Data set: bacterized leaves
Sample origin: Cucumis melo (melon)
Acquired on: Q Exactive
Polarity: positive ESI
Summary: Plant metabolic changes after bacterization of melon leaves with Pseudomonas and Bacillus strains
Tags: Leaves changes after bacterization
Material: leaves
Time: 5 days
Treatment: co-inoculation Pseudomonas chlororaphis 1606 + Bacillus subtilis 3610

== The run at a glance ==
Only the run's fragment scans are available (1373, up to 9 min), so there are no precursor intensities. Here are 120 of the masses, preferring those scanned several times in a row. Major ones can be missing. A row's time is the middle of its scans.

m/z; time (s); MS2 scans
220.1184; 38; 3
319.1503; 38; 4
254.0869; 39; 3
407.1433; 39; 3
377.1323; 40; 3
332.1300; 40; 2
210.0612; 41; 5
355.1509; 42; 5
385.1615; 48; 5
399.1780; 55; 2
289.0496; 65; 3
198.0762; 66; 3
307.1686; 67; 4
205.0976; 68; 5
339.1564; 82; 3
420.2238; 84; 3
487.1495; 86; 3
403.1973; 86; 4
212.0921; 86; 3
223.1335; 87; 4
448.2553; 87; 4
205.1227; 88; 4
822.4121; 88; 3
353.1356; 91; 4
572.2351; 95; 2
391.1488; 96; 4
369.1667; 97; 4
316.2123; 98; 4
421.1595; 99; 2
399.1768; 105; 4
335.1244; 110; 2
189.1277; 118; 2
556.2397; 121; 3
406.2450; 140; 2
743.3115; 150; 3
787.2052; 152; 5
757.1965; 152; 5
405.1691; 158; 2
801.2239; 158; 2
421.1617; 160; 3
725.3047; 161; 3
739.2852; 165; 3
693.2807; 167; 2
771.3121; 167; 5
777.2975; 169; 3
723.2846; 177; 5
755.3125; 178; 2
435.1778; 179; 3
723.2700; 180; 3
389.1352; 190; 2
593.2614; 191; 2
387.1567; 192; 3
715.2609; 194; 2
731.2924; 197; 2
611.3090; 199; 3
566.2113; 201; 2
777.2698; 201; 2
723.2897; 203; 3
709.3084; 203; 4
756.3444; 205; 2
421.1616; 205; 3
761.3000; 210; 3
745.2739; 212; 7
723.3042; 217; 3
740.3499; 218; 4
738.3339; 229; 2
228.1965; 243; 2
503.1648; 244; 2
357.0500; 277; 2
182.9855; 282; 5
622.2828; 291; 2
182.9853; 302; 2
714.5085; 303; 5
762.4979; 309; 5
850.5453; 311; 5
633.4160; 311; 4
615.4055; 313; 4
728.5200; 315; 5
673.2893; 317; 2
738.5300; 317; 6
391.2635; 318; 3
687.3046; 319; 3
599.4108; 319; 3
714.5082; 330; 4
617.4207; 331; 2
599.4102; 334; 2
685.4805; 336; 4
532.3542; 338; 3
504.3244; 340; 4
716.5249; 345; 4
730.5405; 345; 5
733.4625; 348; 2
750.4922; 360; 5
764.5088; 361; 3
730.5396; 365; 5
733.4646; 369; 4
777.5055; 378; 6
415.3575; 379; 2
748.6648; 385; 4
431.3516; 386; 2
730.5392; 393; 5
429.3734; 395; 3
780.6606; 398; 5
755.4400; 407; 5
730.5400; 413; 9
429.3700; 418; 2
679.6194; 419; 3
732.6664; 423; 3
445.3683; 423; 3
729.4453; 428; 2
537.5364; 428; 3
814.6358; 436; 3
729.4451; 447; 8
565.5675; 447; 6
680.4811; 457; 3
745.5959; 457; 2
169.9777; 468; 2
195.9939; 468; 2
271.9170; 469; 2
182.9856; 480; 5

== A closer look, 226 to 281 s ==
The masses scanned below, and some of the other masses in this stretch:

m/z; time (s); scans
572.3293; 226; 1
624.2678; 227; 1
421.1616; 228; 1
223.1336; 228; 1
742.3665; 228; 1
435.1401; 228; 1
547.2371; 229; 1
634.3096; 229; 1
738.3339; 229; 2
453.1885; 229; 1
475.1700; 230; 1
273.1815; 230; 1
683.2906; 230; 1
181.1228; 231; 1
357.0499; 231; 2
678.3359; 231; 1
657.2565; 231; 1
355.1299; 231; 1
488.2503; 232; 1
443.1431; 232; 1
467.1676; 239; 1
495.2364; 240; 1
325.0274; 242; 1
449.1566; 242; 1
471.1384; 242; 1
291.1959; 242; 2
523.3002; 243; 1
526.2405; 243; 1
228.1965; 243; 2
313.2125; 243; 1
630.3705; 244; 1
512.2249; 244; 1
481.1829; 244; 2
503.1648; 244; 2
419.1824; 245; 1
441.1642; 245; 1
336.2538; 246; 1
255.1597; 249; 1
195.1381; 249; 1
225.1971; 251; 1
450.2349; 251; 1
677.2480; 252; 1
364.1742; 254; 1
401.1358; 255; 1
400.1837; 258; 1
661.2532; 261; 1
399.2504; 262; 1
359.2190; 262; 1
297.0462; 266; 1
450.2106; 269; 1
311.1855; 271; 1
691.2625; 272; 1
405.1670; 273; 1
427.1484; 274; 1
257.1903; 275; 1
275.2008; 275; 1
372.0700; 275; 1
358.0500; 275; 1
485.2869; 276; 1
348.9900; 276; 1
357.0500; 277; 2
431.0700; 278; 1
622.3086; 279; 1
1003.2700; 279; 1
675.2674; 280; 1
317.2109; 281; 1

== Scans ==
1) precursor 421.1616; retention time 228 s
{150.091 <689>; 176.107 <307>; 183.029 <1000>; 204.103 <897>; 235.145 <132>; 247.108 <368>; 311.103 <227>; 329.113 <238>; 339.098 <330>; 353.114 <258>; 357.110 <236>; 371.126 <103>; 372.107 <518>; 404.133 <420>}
Precursor ion composition C20H25N2O8+; no structure assigned.

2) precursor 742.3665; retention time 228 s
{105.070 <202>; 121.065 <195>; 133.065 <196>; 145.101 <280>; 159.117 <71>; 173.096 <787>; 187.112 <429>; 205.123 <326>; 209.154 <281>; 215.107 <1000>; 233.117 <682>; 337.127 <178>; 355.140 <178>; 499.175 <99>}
C36H56NO15+; most likely C36H52O15 as [M+NH4]+. No structure assigned. Confidence 0.76.

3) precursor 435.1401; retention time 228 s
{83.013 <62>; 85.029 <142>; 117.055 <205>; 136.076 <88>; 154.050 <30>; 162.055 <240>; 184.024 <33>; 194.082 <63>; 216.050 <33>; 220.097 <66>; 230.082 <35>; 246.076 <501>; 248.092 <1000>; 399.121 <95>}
Small ions: 136.076 C8H10NO+, 117.055 C5H9O3+, 85.029 C4H5O2+, 83.013 C4H3O2+. Candidate ion formulas, none certain: C20H23N2O9+, score 0.67. If right, neutral C20H22N2O9, [M+H]+.

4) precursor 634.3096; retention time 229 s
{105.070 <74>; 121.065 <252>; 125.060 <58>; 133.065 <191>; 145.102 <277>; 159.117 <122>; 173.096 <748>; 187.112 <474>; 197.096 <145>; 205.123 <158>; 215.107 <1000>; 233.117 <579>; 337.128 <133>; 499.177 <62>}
Small ions: 159.117 C12H15+, 145.102 C11H13+, 125.060 C7H9O2+, 121.065 C8H9O+, 105.070 C8H9+.

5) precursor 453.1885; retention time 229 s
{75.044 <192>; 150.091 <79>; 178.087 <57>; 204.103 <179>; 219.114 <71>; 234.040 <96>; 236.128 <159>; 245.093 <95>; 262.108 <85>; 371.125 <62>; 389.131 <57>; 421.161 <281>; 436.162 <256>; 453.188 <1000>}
Precursor loses NH3 to 436.162, CH4O to 421.161. Small ions: 75.044 C3H7O2+.

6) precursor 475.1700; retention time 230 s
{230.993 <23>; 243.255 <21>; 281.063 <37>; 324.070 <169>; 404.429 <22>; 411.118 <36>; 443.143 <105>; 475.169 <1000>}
Precursor loses CH4O to 443.143. Candidate ion formulas, none certain: C21H28N2NaO9+, score 0.32.

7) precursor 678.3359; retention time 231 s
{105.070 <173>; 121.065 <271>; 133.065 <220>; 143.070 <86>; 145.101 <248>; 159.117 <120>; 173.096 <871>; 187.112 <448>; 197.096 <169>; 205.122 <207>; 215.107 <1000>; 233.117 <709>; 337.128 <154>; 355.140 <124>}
Small ions: 159.117 C12H15+, 145.101 C11H13+, 121.065 C8H9O+, 105.070 C8H9+. Candidate ion formulas, none certain: C31H52NO15+, score 0.40.

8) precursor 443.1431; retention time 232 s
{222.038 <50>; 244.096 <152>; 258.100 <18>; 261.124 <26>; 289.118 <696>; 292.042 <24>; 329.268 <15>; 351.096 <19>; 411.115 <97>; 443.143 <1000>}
Candidate ion formulas, none certain: C20H24N2NaO8+, score 0.45.

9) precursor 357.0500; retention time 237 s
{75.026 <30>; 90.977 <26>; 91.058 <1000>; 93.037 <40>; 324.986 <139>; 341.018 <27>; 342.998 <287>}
Candidate ion formulas, none certain: C12H13N4O7S+, score 0.12.

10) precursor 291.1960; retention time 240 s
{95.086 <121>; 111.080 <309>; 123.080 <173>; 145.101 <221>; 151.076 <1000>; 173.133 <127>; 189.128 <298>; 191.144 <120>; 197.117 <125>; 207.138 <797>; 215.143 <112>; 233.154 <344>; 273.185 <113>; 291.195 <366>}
The ion is C18H27O3+. Confidence 0.99.

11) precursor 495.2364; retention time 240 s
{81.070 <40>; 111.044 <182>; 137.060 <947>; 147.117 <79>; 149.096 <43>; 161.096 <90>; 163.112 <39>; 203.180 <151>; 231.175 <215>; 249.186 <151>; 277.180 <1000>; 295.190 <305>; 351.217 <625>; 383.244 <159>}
Small ions: 147.117 C11H15+, 111.044 C6H7O2+. Candidate ion formulas, none certain: C22H40O10P+, score 0.31; C27H36NaO7+, score 0.09.

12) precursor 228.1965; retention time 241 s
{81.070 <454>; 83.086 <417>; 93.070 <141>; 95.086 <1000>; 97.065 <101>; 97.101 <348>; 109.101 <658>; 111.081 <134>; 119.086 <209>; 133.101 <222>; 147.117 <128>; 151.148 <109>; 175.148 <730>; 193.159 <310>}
The ion is C13H26NO2+. Confidence 1.00. Class: Fatty Acyls.

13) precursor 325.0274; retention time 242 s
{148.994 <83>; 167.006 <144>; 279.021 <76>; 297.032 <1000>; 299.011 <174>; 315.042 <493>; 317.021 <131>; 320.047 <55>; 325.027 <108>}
Reads as calcium adduct ion (CaC9H17O8S+). Confidence 0.63.

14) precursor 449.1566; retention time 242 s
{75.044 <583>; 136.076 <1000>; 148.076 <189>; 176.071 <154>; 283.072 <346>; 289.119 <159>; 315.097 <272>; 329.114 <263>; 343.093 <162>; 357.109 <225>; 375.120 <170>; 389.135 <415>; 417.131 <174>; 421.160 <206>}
Precursor loses CO to 421.160, CH4O to 417.131, C2H4O2 to 389.135. Small ions: 136.076 C8H10NO+, 75.044 C3H7O2+. Candidate ion formulas, none certain: C21H25N2O9+, score 0.68. If right, neutral C21H24N2O9, [M+H]+.

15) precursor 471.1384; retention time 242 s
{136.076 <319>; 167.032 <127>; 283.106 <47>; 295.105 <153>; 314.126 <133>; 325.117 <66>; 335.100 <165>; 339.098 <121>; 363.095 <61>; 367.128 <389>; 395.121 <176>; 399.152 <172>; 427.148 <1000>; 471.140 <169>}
Precursor loses CO2 to 427.148, C6H8O6 to 295.105. Small ions: 136.076 C8H10NO+. Candidate ion formulas, none certain: C21H24N2NaO9+, score 0.24.

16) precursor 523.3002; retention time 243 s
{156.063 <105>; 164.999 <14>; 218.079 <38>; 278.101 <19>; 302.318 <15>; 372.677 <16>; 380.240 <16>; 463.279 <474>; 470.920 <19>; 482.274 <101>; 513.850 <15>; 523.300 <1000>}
Precursor loses C2H4O2 to 463.279. Candidate ion formulas, none certain: C25H44N2NaO8+, score 0.37.

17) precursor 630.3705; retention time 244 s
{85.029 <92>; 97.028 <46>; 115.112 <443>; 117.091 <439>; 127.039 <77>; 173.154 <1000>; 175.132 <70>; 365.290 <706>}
Tentative composition C28H56NO14+. Confidence 0.62.

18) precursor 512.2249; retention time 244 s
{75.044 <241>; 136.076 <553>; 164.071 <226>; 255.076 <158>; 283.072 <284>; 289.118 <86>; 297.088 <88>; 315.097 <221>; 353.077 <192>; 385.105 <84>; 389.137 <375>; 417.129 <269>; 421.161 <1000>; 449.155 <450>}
Precursor loses C3H9NO2 to 421.161. Small ions: 136.076 C8H10NO+, 75.044 C3H7O2+.

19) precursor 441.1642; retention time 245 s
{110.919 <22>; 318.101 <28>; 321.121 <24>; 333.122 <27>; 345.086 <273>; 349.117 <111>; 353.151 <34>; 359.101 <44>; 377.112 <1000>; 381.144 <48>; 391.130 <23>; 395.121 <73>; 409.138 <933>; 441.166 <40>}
Precursor loses CH4O to 409.138. Candidate ion formulas, none certain: C21H26N2NaO7+, score 0.57. If right, neutral C21H26N2O7, [M+Na]+.

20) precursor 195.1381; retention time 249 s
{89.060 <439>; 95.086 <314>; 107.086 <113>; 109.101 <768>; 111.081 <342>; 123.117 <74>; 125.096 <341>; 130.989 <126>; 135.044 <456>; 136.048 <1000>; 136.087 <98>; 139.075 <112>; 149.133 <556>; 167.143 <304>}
Precursor loses CO to 167.143, CH2O2 to 149.133, C4H8 to 139.075. The ion is C12H19O2+. Confidence 1.00.

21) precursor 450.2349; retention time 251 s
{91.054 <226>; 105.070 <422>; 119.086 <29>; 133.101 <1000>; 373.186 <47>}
Small ions: 133.101 C10H13+, 105.070 C8H9+, 91.054 C7H7+. Candidate ion formulas, none certain: C20H36NO10+, score 0.88; C21H40NO5S2+, score 0.11. If right, neutral C20H32O10, [M+NH4]+.

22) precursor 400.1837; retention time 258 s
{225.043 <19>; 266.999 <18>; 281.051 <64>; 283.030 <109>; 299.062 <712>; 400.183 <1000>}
Reads as siloxane background ion. Confidence 0.95.

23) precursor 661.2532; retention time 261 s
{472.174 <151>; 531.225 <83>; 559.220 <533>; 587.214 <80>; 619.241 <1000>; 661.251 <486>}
Precursor loses C2H2O to 619.241. Candidate ion formulas, none certain: C33H41O14+, score 0.21.

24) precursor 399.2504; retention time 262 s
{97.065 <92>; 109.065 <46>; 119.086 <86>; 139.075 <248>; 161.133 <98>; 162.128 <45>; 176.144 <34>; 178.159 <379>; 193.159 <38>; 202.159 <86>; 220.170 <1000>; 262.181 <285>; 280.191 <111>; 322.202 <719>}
Small ions: 161.133 C12H17+, 119.086 C9H11+, 97.065 C6H9O+. Candidate ion formulas, none certain: C20H35N2O6+, score 0.41.

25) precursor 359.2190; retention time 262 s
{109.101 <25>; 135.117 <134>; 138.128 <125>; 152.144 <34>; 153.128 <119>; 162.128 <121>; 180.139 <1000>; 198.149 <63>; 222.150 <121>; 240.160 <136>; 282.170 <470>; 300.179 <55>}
Small ions: 162.128 C11H16N+, 153.128 C10H17O+, 138.128 C9H16N+, 135.117 C10H15+. Candidate ion formulas, none certain: C17H31N2O6+, score 0.57. If right, neutral C17H30N2O6, [M+H]+.

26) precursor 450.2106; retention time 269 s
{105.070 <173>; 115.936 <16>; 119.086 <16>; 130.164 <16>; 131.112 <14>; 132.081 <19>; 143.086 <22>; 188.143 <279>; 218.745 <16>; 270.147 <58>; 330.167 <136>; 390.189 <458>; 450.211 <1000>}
Precursor loses C2H4O2 to 390.189, C6H12O6 to 270.147. Small ions: 105.070 C8H9+. Candidate ion formulas, none certain: C21H33NNaO8+, score 0.44.

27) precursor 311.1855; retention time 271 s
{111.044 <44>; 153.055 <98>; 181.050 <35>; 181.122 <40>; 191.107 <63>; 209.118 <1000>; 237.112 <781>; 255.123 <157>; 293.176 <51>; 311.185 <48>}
Precursor loses C4H8 to 255.123. C17H27O5+; most likely C17H26O5 as [M+H]+. No structure assigned. Confidence 0.83.

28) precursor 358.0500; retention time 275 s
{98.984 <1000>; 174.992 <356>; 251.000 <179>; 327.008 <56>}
Tentative composition C10H24Cl3NO4P+. Confidence 0.78. Class: Organic phosphoric acids and derivatives.
Ranked candidates for C10H20Cl3O4P [M+NH4]+: CC(CCl)OP(=O)(OC(C)CCl)OC(C)CCCl (in silico) 0.06; O=P(OCCCCl)(OCCCCl)OCCCCCl (in silico) 0.05; CCC(Cl)COP(=O)(OCC(C)Cl)OCC(C)Cl (in silico) 0.05; other 0.84

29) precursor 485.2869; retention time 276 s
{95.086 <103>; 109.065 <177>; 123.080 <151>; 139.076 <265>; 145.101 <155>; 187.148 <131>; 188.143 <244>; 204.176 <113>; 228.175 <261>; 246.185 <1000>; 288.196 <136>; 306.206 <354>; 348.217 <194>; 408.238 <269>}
C24H41N2O8+; most likely C24H37NO8 as [M+NH4]+. No structure assigned. Confidence 0.78.

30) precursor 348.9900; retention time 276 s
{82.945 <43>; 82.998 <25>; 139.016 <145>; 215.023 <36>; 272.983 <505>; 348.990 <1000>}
The ion is C9H18Cl3NaO4P+.

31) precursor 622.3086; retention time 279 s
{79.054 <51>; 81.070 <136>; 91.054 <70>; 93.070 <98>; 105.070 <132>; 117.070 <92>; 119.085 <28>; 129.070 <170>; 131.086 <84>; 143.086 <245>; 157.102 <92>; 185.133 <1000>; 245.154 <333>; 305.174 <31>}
Tentative composition C28H48NO14+. Confidence 0.76. Class: Prenol lipids.
Ranked candidates for C28H44O14 [M+NH4]+: C=C(C(=O)OC)C1CCC2(C)C(OC3OC(CO)C(O)C(O)C3O)CCC(=C)C2C1OC1OC(CO)C(O)C(O)C1O (in silico) 0.07; C=C(C(=O)OC)C1CCC2(C)C(OC3OC(CO)C(OC4OC(CO)C(O)C(O)C4O)C(O)C3O)CCC(=C)C2C1O (in silico) 0.03; other 0.90

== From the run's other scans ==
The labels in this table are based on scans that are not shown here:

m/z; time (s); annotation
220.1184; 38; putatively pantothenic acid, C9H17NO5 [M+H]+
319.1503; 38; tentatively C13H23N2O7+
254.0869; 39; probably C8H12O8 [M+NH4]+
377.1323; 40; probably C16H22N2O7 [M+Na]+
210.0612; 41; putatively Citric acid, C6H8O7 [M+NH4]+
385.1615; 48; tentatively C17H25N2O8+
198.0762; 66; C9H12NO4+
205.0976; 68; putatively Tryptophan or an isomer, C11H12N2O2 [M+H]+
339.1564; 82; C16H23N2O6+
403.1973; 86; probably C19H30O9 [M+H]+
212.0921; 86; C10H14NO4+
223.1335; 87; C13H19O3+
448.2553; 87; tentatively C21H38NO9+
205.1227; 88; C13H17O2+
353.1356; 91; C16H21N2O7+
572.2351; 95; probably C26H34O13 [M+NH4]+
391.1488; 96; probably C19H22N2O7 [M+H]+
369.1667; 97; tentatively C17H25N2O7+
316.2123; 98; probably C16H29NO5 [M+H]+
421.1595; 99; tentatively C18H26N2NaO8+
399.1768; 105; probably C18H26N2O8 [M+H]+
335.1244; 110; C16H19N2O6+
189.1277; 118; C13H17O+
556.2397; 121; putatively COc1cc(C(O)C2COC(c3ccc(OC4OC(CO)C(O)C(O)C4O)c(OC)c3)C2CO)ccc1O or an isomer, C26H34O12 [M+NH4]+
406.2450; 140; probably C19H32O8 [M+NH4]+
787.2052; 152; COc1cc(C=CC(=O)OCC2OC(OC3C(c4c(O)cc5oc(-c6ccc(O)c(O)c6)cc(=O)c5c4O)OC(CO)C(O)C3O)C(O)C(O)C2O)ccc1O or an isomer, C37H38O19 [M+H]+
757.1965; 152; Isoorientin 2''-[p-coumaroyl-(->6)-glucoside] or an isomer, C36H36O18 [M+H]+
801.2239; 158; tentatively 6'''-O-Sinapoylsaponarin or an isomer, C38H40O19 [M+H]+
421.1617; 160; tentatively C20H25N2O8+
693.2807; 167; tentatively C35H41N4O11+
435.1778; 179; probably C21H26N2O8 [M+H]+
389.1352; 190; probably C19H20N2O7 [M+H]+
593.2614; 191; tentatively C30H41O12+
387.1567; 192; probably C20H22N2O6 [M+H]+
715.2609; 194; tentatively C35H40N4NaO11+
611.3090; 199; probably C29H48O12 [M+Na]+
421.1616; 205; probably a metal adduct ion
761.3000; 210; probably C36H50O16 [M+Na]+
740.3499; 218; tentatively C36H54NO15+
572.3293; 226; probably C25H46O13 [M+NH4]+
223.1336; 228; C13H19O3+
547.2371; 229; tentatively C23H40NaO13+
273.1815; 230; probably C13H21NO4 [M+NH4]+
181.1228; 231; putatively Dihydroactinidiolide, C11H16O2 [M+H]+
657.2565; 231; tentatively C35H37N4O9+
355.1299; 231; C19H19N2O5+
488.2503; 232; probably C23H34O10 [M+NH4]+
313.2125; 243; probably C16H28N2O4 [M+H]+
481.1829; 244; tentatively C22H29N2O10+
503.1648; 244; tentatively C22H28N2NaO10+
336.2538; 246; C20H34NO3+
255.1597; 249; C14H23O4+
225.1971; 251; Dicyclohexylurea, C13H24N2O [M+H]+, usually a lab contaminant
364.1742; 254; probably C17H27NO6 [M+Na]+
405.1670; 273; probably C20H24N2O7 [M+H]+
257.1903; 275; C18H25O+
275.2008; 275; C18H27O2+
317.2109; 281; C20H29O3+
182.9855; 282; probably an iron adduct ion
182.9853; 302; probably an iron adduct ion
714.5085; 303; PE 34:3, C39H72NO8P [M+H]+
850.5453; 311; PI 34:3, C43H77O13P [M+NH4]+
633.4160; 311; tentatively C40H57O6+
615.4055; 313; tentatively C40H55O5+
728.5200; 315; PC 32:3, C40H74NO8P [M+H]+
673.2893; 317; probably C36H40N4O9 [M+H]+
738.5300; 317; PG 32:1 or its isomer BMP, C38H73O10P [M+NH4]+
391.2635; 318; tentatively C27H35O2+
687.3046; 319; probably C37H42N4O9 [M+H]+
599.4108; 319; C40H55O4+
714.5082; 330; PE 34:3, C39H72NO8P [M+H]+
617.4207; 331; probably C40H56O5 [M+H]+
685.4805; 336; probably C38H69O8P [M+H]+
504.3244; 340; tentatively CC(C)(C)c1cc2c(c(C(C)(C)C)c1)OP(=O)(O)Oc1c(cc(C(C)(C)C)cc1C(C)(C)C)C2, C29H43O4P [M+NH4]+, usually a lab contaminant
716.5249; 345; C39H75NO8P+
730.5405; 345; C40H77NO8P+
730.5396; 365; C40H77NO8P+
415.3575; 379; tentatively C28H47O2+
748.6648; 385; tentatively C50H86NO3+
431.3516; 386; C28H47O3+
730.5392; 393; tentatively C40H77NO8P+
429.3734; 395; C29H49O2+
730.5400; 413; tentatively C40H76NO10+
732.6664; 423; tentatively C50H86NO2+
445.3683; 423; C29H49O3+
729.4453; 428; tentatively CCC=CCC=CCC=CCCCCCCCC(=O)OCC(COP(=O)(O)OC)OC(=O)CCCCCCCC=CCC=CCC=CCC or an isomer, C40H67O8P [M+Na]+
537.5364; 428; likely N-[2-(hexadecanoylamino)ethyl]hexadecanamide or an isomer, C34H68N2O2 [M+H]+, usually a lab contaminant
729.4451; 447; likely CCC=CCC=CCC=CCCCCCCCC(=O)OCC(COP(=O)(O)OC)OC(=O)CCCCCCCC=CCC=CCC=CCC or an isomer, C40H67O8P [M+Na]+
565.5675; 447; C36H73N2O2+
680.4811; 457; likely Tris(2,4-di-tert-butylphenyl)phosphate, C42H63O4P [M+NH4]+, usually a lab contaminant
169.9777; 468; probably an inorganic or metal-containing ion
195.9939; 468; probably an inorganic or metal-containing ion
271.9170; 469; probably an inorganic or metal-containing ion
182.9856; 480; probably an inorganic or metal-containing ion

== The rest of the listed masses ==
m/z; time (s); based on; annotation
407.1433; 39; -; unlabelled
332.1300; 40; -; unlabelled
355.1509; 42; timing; probably [M+H]+ of the molecule that gives 377.1323 (C16H22N2O7)
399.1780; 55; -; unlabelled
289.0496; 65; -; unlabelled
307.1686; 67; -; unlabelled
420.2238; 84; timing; probably [M+NH4]+ of the molecule that gives 403.1973 (C19H30O9)
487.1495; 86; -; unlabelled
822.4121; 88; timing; probably [2M+NH4]+ of the molecule that gives 403.1973 (C19H30O9)
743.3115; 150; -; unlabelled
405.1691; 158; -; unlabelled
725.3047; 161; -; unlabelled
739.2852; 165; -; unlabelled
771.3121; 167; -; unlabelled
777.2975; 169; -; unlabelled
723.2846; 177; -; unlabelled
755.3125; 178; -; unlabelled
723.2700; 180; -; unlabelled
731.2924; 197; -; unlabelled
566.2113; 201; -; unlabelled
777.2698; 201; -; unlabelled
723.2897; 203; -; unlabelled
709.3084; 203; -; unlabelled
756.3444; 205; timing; probably [M+NH4]+ of the molecule that gives 761.3000 (C36H50O16)
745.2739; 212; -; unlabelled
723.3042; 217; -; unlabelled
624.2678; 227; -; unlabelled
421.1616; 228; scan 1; C20H25N2O8+
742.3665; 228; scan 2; probably C36H52O15 [M+NH4]+
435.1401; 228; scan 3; unlabelled
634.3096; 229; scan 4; unlabelled
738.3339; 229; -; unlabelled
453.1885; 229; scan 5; unlabelled
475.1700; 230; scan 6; unlabelled
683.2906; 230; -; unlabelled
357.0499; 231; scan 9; unlabelled
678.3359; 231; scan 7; unlabelled
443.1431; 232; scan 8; unlabelled
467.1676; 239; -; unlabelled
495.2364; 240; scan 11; unlabelled
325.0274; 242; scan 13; probably a calcium adduct ion
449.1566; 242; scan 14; unlabelled
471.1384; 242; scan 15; unlabelled
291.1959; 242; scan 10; C18H27O3+
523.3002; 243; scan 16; unlabelled
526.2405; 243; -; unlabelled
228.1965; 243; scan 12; C13H26NO2+
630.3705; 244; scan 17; tentatively C28H56NO14+
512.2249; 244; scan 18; unlabelled
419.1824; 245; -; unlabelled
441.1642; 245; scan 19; unlabelled
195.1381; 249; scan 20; C12H19O2+
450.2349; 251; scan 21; unlabelled
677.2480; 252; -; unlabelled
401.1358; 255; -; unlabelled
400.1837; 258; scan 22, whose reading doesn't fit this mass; unlabelled
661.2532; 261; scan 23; unlabelled
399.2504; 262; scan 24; unlabelled
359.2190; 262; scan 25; unlabelled
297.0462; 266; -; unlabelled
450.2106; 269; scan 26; unlabelled
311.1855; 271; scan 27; probably C17H26O5 [M+H]+
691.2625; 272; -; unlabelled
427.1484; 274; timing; probably [M+Na]+ of the molecule that gives 405.1670 (C20H24N2O7)
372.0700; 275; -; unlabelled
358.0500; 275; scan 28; tentatively C10H24Cl3NO4P+
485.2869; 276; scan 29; probably C24H37NO8 [M+NH4]+
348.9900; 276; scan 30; probably C9H18Cl3NaO4P+
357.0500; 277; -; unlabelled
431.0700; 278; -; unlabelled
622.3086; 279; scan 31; tentatively C28H48NO14+
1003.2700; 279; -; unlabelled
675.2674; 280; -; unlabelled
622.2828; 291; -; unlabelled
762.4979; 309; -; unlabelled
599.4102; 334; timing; probably [M+H-H2O]+ of the molecule that gives 617.4207 (C40H56O5)
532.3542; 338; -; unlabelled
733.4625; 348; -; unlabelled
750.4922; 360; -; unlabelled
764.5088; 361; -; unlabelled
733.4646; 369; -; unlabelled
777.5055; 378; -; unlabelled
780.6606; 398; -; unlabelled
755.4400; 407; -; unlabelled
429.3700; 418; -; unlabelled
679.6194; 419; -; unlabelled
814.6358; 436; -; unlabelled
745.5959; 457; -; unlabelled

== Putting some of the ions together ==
- At 40 s, 2 masses probably come from one molecule, C16H22N2O7: 377.1323 [M+Na]+ and 355.1509 [M+H]+.
- At 86 s, 3 masses probably come from one molecule, C19H30O9: 403.1973 [M+H]+, 420.2238 [M+NH4]+ and 822.4121 [2M+NH4]+.
- At 210 s, 2 masses probably come from one molecule, C36H50O16: 761.3000 [M+Na]+ and 756.3444 [M+NH4]+.
- At 273 s, 2 masses probably come from one molecule, C20H24N2O7: 405.1670 [M+H]+ and 427.1484 [M+Na]+.
- At 331 s, 2 masses probably come from one molecule, C40H56O5: 617.4207 [M+H]+ and 599.4102 [M+H-H2O]+.